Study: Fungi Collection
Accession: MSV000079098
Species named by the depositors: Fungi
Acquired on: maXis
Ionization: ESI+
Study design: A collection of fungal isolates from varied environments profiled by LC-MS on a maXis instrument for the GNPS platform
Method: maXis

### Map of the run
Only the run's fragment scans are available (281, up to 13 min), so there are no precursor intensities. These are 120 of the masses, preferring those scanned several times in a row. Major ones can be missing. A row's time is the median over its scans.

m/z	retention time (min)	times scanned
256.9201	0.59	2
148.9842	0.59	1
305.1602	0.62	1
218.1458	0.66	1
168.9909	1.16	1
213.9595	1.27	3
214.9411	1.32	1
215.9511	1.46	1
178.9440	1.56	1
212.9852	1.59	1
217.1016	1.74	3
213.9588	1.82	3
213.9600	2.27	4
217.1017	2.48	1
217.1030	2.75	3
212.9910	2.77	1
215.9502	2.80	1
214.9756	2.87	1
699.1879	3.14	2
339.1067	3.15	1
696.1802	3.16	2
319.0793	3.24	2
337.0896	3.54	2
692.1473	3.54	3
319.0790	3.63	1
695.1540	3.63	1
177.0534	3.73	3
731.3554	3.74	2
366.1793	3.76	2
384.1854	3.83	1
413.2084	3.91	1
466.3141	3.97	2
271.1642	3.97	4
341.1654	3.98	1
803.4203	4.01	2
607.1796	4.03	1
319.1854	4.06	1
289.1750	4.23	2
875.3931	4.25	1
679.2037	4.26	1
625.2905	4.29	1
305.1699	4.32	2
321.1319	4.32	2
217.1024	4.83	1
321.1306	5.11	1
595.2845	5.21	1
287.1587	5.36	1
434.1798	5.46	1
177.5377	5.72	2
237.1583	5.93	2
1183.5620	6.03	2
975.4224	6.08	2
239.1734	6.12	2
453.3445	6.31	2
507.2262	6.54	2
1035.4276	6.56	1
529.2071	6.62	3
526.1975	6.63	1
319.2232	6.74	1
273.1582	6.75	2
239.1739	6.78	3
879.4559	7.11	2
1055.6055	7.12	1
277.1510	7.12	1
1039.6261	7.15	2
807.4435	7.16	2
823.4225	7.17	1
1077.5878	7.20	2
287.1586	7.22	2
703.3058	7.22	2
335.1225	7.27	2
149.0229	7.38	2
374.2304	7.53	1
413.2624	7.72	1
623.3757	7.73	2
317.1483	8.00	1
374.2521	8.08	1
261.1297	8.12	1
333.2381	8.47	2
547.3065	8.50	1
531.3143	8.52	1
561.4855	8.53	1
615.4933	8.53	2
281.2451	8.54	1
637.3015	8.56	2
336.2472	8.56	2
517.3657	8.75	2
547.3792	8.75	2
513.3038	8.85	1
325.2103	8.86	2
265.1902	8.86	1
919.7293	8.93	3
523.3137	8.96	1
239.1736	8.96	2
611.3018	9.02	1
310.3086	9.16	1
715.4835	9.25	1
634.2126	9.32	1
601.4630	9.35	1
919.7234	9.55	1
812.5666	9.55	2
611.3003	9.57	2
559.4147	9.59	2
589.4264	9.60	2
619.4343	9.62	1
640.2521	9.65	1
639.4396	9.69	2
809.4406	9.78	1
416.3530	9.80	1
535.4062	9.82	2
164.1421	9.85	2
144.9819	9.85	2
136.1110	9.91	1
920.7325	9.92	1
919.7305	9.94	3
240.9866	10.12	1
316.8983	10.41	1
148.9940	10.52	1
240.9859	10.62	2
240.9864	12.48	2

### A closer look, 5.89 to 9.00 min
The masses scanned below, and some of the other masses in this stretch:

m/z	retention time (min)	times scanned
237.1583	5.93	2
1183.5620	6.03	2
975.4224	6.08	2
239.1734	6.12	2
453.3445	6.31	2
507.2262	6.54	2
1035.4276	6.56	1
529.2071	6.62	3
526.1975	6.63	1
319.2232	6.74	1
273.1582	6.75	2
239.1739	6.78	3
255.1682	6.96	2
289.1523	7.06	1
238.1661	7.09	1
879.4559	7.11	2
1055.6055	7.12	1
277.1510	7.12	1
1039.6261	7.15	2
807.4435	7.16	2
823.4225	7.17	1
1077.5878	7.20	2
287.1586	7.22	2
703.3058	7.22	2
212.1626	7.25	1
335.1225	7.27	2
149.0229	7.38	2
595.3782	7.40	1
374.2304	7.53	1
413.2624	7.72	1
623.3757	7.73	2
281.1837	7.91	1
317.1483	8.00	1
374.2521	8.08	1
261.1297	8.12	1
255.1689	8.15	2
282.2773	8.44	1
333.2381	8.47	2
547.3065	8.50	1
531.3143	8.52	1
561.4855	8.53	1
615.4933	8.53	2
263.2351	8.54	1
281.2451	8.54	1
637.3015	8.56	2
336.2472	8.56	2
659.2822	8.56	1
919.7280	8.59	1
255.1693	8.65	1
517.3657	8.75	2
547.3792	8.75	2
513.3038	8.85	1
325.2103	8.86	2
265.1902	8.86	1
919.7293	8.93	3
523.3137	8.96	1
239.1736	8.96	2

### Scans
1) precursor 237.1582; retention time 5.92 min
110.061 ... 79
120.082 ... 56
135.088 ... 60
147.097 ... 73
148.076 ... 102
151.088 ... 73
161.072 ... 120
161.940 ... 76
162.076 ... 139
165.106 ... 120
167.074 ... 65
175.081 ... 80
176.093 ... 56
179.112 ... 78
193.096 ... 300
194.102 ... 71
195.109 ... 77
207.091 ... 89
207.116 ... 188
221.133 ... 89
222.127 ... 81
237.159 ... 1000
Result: Formula: undetermined. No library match.

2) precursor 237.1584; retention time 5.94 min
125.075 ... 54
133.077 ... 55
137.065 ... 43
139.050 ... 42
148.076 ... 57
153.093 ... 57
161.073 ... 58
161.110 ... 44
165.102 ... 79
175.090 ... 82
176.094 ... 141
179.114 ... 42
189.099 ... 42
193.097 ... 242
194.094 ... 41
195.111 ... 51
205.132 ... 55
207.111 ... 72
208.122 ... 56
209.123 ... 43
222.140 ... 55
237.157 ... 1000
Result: Precursor loses CH4O to 205.132, C3H6 to 195.111. Formula: undetermined. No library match.

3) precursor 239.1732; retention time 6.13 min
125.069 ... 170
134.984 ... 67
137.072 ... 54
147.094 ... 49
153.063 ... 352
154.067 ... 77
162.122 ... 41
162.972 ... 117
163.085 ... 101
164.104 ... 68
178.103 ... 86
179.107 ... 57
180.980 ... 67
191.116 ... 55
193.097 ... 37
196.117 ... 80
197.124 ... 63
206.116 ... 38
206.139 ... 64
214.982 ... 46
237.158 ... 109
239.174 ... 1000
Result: Formula: undetermined. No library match.

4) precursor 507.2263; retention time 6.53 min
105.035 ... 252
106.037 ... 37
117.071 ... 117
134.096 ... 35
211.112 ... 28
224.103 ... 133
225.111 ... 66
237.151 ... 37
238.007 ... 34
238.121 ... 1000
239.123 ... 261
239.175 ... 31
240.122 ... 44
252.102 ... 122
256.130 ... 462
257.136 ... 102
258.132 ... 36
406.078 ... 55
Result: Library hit: Asperphenamate; C32H30N2O4; [M+H]+; O=C(NC(COC(=O)C(Cc1ccccc1)NC(=O)c1ccccc1)Cc1ccccc1)c1ccccc1.

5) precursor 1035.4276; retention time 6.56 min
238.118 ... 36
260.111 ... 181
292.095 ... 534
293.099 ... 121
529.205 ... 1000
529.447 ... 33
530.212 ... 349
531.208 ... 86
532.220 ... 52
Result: Appears at about the same time as scan 4, and together they fit one molecule, C32H30N2O4, as [M+H]+ there and [2M+Na]+ here. The ion is then C64H60N4NaO8+.

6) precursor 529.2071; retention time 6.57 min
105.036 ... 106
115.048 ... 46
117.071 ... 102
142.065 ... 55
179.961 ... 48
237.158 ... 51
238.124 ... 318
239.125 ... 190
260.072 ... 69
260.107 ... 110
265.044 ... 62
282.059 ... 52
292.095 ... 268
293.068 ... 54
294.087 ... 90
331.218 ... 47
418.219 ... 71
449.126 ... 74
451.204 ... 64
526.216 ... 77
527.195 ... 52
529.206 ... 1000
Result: Elutes with scan 4, and together they fit one molecule, C32H30N2O4, as [M+H]+ there and [M+Na]+ here. [M+Na]+ of C32H30N2O4, probably Asperphenamate, O=C(NC(COC(=O)C(Cc1ccccc1)NC(=O)c1ccccc1)Cc1ccccc1)c1ccccc1. (p = 0.74).
Chance of each structure for C32H30N2O4 [M+Na]+: 74% Asperphenamate, O=C(NC(COC(=O)C(Cc1ccccc1)NC(=O)c1ccccc1)Cc1ccccc1)c1ccccc1; 26% other

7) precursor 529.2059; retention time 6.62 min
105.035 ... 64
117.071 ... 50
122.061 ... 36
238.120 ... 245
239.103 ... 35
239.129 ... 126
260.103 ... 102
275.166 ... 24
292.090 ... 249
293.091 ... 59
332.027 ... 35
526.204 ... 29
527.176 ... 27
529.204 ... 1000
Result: Comes out with scan 4, and together they fit one molecule, C32H30N2O4, as [M+H]+ there and [M+Na]+ here. Level 3: C32H30N2O4 | [M+Na]+ | Asperphenamate or isomer | O=C(NC(COC(=O)C(Cc1ccccc1)NC(=O)c1ccccc1)Cc1ccccc1)c1ccccc1

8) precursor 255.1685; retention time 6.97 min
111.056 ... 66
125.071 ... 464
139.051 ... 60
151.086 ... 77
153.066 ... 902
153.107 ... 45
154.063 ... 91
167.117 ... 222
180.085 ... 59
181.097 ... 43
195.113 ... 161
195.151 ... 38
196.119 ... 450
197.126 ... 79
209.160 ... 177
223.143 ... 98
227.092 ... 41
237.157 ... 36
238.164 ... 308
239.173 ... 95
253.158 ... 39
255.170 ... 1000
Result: Precursor loses CH4O to 223.143. Fragments with one fitting formula: 111.056 C5H7N2O+. Formula candidates: C13H23N2O3+, score 0.88. Top candidate: [M+H]+ of C13H22N2O3. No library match.

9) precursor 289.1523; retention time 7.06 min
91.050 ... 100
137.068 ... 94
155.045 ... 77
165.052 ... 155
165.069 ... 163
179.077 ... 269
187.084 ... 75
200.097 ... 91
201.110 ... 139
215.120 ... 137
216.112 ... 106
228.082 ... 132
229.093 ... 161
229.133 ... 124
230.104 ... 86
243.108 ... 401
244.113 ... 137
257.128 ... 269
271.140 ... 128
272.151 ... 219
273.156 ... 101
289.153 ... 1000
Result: Precursor loses CH4O to 257.128, C2H4O2 to 229.133. Formula candidates: C9H26N2O6P+, score 0.10. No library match.

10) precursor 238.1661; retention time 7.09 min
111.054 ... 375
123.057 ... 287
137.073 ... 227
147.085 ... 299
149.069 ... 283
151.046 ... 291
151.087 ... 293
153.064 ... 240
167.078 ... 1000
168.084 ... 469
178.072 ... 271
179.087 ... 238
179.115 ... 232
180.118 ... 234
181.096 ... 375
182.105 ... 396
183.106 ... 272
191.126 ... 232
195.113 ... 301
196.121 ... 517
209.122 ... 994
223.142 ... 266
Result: Precursor loses C3H6 to 196.121, C4H8 to 182.105. Formula: undetermined. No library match.

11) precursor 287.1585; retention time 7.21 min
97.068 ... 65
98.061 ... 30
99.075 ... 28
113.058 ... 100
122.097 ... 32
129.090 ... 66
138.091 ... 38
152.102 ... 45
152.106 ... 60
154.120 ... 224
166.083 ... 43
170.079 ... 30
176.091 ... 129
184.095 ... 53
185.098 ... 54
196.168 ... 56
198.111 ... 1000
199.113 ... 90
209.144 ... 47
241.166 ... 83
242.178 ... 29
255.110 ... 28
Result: Formula candidates: C13H23N2O5+, score 0.19. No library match.

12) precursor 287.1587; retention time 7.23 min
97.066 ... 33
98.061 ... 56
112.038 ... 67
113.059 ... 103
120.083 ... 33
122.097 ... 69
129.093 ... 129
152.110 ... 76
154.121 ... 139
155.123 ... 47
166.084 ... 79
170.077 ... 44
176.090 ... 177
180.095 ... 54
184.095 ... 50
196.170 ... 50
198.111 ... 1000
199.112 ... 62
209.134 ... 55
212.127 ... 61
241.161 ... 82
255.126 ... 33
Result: Fragments with one fitting formula: 122.097 C8H12N+. Formula candidates: C13H23N2O5+, score 0.25. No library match.

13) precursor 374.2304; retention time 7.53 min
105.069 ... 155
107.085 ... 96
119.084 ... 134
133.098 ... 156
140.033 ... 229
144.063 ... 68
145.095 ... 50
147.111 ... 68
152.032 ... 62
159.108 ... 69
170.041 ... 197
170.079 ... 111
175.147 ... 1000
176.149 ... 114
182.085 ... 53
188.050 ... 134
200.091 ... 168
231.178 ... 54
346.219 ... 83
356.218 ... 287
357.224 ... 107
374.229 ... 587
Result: Precursor loses H2O to 356.218. Tentatively Equisetin, CC=CC1C=CC2CC(C)CCC2C1(C)C(O)=C1C(=O)C(CO)N(C)C1=O (C22H31NO4, [M+H]+). (p = 0.70).
Chance of each structure for C22H31NO4 [M+H]+: 70% Equisetin, CC=CC1C=CC2CC(C)CCC2C1(C)C(O)=C1C(=O)C(CO)N(C)C1=O; 10% Paecilosetin, CC=CC1C=CC2CC(C)CCC2C1(C)C(O)=C1C(=O)NC(C(C)O)C1=O; 20% other

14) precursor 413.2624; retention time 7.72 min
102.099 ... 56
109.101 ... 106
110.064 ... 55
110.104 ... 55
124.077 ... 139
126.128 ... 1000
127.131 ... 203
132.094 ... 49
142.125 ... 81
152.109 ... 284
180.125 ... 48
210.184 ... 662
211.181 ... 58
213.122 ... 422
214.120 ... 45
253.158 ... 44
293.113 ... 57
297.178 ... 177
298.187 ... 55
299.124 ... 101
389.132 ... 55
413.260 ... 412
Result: Precursor loses C8H13NO5 to 210.184. Fragments with one fitting formula: 126.128 C8H16N+. Formula candidates: C21H37N2O6+, score 0.11. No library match.

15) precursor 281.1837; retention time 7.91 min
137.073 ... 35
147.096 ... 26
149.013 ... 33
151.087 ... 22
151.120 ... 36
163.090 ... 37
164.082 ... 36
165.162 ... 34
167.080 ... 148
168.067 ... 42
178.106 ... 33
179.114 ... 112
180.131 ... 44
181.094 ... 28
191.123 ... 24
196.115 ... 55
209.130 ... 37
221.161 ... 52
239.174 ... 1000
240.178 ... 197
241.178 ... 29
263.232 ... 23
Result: Precursor loses C2H2O to 239.174. Formula candidates: C15H25N2O3+, score 0.14. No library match.

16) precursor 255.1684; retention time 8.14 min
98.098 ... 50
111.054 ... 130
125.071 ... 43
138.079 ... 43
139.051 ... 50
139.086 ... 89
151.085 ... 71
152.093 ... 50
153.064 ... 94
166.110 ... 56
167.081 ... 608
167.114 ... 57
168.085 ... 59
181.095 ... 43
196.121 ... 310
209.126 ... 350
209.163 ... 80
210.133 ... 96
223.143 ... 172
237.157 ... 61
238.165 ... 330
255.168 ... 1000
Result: Precursor loses H2O to 237.157, CH4O to 223.143, CH2O2 to 209.163, C2H6O to 209.126. Best ion formula, uncertain: C13H23N2O3+. (p = 0.62).
Chance of each structure for C13H22N2O3 [M+H]+: 18% COc1c(CC(C)C)[nH]c(=O)c(CC(C)C)[n+]1[O-]; 15% 1-hydroxy-5-methoxy-3,6-bis(2-methylpropyl)pyrazin-2-one, COc1nc(CC(C)C)c(=O)n(O)c1CC(C)C; 3% Cc1c(CC(C)C)[n+]([O-])c(O)c(CC(C)C)[n+]1[O-] (in silico); 64% other

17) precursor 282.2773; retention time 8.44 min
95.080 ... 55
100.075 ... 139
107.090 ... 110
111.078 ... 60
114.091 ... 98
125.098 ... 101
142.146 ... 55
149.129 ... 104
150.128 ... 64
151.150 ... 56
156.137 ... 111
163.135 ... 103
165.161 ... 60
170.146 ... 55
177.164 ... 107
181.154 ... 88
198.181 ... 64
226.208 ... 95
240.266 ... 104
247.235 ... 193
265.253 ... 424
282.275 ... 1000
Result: Precursor loses C2H2O to 240.266. Formula: undetermined. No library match.

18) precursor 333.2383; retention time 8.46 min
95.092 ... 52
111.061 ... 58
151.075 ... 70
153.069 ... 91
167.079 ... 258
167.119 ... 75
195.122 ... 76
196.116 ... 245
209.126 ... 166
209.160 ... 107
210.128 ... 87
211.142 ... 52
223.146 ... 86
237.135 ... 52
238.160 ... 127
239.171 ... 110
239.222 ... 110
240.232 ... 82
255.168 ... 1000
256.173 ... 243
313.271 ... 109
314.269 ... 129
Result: Formula candidates: C16H33N2O5+, score 0.10. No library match.

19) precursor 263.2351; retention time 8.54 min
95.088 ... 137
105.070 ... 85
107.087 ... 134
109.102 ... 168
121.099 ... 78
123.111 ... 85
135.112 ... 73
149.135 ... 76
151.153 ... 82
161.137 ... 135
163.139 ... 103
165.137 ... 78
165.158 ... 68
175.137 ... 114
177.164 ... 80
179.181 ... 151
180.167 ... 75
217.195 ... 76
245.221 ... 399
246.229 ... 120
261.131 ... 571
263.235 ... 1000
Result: Precursor loses C2H6O to 217.195. Best ion formula, uncertain: C18H31O+. Much of the strong signal is not assigned to this ion.

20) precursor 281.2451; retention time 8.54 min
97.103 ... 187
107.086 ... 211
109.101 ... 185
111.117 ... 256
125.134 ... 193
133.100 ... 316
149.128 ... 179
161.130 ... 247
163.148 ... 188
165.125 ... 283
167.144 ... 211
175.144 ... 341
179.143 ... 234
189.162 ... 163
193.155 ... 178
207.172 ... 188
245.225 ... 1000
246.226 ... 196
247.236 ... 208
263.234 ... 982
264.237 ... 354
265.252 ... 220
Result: Precursor loses H2O to 263.234, 2 H2O to 245.225. Ion formula C18H33O2+; adduct and structure open.

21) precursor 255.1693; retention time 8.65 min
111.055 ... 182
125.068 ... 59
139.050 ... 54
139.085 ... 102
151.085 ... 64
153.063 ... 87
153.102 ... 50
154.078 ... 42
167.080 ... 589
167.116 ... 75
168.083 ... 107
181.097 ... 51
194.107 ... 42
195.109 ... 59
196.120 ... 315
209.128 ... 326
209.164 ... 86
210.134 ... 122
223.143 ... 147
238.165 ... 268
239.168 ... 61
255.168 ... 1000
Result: Precursor loses CH4O to 223.143, CH2O2 to 209.164, C2H6O to 209.128. Best ion formula, uncertain: C13H23N2O3+. (p = 0.62).
Chance of each structure for C13H22N2O3 [M+H]+: 18% COc1c(CC(C)C)[nH]c(=O)c(CC(C)C)[n+]1[O-]; 15% 1-hydroxy-5-methoxy-3,6-bis(2-methylpropyl)pyrazin-2-one, COc1nc(CC(C)C)c(=O)n(O)c1CC(C)C; 3% Cc1c(CC(C)C)[n+]([O-])c(O)c(CC(C)C)[n+]1[O-] (in silico); 64% other

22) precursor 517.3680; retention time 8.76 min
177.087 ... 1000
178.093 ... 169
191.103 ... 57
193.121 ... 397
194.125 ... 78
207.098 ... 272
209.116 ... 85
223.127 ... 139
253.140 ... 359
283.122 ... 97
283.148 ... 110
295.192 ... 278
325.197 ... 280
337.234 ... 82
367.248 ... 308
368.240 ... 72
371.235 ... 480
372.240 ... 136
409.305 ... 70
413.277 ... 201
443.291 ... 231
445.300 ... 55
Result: Best ion formula, uncertain: C24H49N6O6+. (p = 0.70).
Chance of each structure for C24H48N6O6 [M+H]+: 15% CCCCOCN(COC)c1nc(N(COC)COCCCC)nc(N(COC)COCCCC)n1; 85% other

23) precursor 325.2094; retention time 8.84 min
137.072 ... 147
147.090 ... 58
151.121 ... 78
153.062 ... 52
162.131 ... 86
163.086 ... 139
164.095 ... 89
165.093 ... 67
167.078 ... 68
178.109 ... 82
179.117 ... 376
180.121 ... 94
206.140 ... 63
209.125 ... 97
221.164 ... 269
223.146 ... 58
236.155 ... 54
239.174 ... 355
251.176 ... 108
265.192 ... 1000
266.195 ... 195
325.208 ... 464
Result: Formula candidates: C17H29N2O4+, score 0.11. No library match.

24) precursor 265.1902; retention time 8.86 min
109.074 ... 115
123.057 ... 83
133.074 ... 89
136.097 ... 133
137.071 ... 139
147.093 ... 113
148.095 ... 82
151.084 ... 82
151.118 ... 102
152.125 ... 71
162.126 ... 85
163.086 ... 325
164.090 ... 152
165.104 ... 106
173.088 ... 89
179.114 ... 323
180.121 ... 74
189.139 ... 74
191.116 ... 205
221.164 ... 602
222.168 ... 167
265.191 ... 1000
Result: Formula: undetermined. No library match.

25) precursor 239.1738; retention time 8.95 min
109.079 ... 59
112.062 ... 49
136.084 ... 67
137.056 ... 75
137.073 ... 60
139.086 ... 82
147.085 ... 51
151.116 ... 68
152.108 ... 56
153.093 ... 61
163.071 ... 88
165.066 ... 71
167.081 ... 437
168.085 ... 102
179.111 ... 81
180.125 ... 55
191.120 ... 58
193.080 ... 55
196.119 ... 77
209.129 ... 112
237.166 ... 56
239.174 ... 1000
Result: Formula candidates: C13H23N2O2+, score 0.57. Top candidate: [M+H]+ of C13H22N2O2. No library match.

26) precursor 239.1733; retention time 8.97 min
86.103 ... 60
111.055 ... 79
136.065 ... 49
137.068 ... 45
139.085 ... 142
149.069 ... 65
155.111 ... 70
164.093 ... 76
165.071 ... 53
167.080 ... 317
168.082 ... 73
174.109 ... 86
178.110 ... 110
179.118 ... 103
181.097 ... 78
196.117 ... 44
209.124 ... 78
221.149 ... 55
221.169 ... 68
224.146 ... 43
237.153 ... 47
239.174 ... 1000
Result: Formula candidates: C13H23N2O2+, score 0.14. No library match.

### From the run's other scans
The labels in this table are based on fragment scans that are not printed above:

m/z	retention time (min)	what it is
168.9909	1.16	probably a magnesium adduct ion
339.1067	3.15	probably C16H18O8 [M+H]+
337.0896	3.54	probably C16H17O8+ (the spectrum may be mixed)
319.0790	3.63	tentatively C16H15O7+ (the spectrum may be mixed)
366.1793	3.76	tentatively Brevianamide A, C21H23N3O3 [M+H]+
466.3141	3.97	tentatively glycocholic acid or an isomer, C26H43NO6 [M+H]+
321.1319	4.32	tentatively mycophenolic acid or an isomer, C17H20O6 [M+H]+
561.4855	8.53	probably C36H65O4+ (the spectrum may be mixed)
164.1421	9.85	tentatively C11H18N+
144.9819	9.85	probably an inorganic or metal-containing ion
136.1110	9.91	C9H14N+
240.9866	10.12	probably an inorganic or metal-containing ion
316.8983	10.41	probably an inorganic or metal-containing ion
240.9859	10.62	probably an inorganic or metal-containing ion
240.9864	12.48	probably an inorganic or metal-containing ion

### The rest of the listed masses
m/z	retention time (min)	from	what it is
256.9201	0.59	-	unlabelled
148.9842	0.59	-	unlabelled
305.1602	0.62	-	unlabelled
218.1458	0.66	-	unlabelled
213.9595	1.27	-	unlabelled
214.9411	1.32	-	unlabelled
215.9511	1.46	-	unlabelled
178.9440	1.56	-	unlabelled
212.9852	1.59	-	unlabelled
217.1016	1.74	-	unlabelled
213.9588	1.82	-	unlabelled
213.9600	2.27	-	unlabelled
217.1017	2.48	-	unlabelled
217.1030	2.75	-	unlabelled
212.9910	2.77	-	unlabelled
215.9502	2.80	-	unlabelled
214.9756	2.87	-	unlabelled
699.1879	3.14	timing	probably [2M+Na]+ of the molecule that gives 339.1067 (C16H18O8)
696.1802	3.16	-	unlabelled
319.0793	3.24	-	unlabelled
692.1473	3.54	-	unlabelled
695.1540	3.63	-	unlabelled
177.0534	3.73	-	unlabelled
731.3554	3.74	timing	probably [2M+H]+ of the molecule that gives 366.1793 (tentatively Brevianamide A)
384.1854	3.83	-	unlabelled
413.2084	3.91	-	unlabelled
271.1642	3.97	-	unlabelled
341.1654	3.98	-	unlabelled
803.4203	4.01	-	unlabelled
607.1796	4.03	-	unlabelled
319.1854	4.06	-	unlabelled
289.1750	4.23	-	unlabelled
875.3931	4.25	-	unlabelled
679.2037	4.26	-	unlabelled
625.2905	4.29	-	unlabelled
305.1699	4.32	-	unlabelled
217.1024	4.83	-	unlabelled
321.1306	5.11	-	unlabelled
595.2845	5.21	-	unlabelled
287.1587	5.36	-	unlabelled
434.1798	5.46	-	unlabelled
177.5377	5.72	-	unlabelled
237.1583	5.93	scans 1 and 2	unlabelled
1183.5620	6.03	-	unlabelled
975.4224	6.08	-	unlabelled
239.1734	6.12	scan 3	unlabelled
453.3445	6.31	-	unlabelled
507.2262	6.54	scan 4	putatively Asperphenamate, C32H30N2O4 [M+H]+
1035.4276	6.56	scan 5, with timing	probably [2M+Na]+ of the molecule that gives 507.2262 (putatively Asperphenamate)
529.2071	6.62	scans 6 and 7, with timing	probably [M+Na]+ of the molecule that gives 507.2262 (putatively Asperphenamate)
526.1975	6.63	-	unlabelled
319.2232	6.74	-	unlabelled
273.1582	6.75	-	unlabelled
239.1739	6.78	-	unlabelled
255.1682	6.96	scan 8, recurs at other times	unlabelled (perhaps background, or a peak's tail)
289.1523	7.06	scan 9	unlabelled
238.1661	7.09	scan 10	unlabelled
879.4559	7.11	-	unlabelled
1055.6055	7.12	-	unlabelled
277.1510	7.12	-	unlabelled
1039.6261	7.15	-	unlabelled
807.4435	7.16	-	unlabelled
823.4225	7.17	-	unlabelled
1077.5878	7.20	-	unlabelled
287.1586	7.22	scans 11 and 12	unlabelled
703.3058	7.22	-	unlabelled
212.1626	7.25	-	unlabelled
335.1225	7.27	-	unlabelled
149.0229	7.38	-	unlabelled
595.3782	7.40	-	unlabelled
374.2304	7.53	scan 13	tentatively Equisetin, C22H31NO4 [M+H]+
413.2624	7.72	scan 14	unlabelled
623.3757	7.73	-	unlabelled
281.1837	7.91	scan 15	unlabelled
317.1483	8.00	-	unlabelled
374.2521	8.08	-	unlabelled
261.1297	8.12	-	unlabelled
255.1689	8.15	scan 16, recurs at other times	tentatively C13H23N2O3+ (perhaps background, or a peak's tail)
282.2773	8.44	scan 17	unlabelled
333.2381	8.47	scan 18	unlabelled
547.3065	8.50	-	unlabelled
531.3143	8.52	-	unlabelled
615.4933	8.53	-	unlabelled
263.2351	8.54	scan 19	tentatively C18H31O+ (the spectrum may be mixed)
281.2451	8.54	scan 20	probably C18H33O2+
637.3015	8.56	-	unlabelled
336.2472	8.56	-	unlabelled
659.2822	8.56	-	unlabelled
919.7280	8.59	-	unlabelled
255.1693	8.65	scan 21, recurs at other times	tentatively C13H23N2O3+ (perhaps background, or a peak's tail)
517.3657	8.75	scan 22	tentatively C24H49N6O6+
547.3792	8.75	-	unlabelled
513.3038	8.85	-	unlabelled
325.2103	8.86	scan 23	unlabelled
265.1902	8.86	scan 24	unlabelled
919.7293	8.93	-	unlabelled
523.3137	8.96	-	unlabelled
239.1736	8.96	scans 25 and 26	unlabelled
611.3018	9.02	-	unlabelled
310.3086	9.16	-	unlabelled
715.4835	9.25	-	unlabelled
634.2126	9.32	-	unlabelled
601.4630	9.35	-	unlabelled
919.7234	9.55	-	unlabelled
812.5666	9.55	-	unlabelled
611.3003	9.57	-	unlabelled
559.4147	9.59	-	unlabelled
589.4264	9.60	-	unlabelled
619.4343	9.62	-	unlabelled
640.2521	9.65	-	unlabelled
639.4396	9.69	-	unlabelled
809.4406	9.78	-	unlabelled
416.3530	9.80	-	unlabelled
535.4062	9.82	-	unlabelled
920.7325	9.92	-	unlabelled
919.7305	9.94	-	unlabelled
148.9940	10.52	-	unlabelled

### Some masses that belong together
- At 3.15 min, 2 masses probably come from one molecule, C16H18O8: 339.1067 [M+H]+ and 699.1879 [2M+Na]+.
- At 3.76 min, 2 masses probably come from one molecule, tentatively Brevianamide A (C21H23N3O3): 366.1793 [M+H]+ and 731.3554 [2M+H]+.
- At 6.54 min, 3 masses probably come from one molecule, putatively Asperphenamate (C32H30N2O4): 507.2262 [M+H]+, 529.2071 [M+Na]+ and 1035.4276 [2M+Na]+.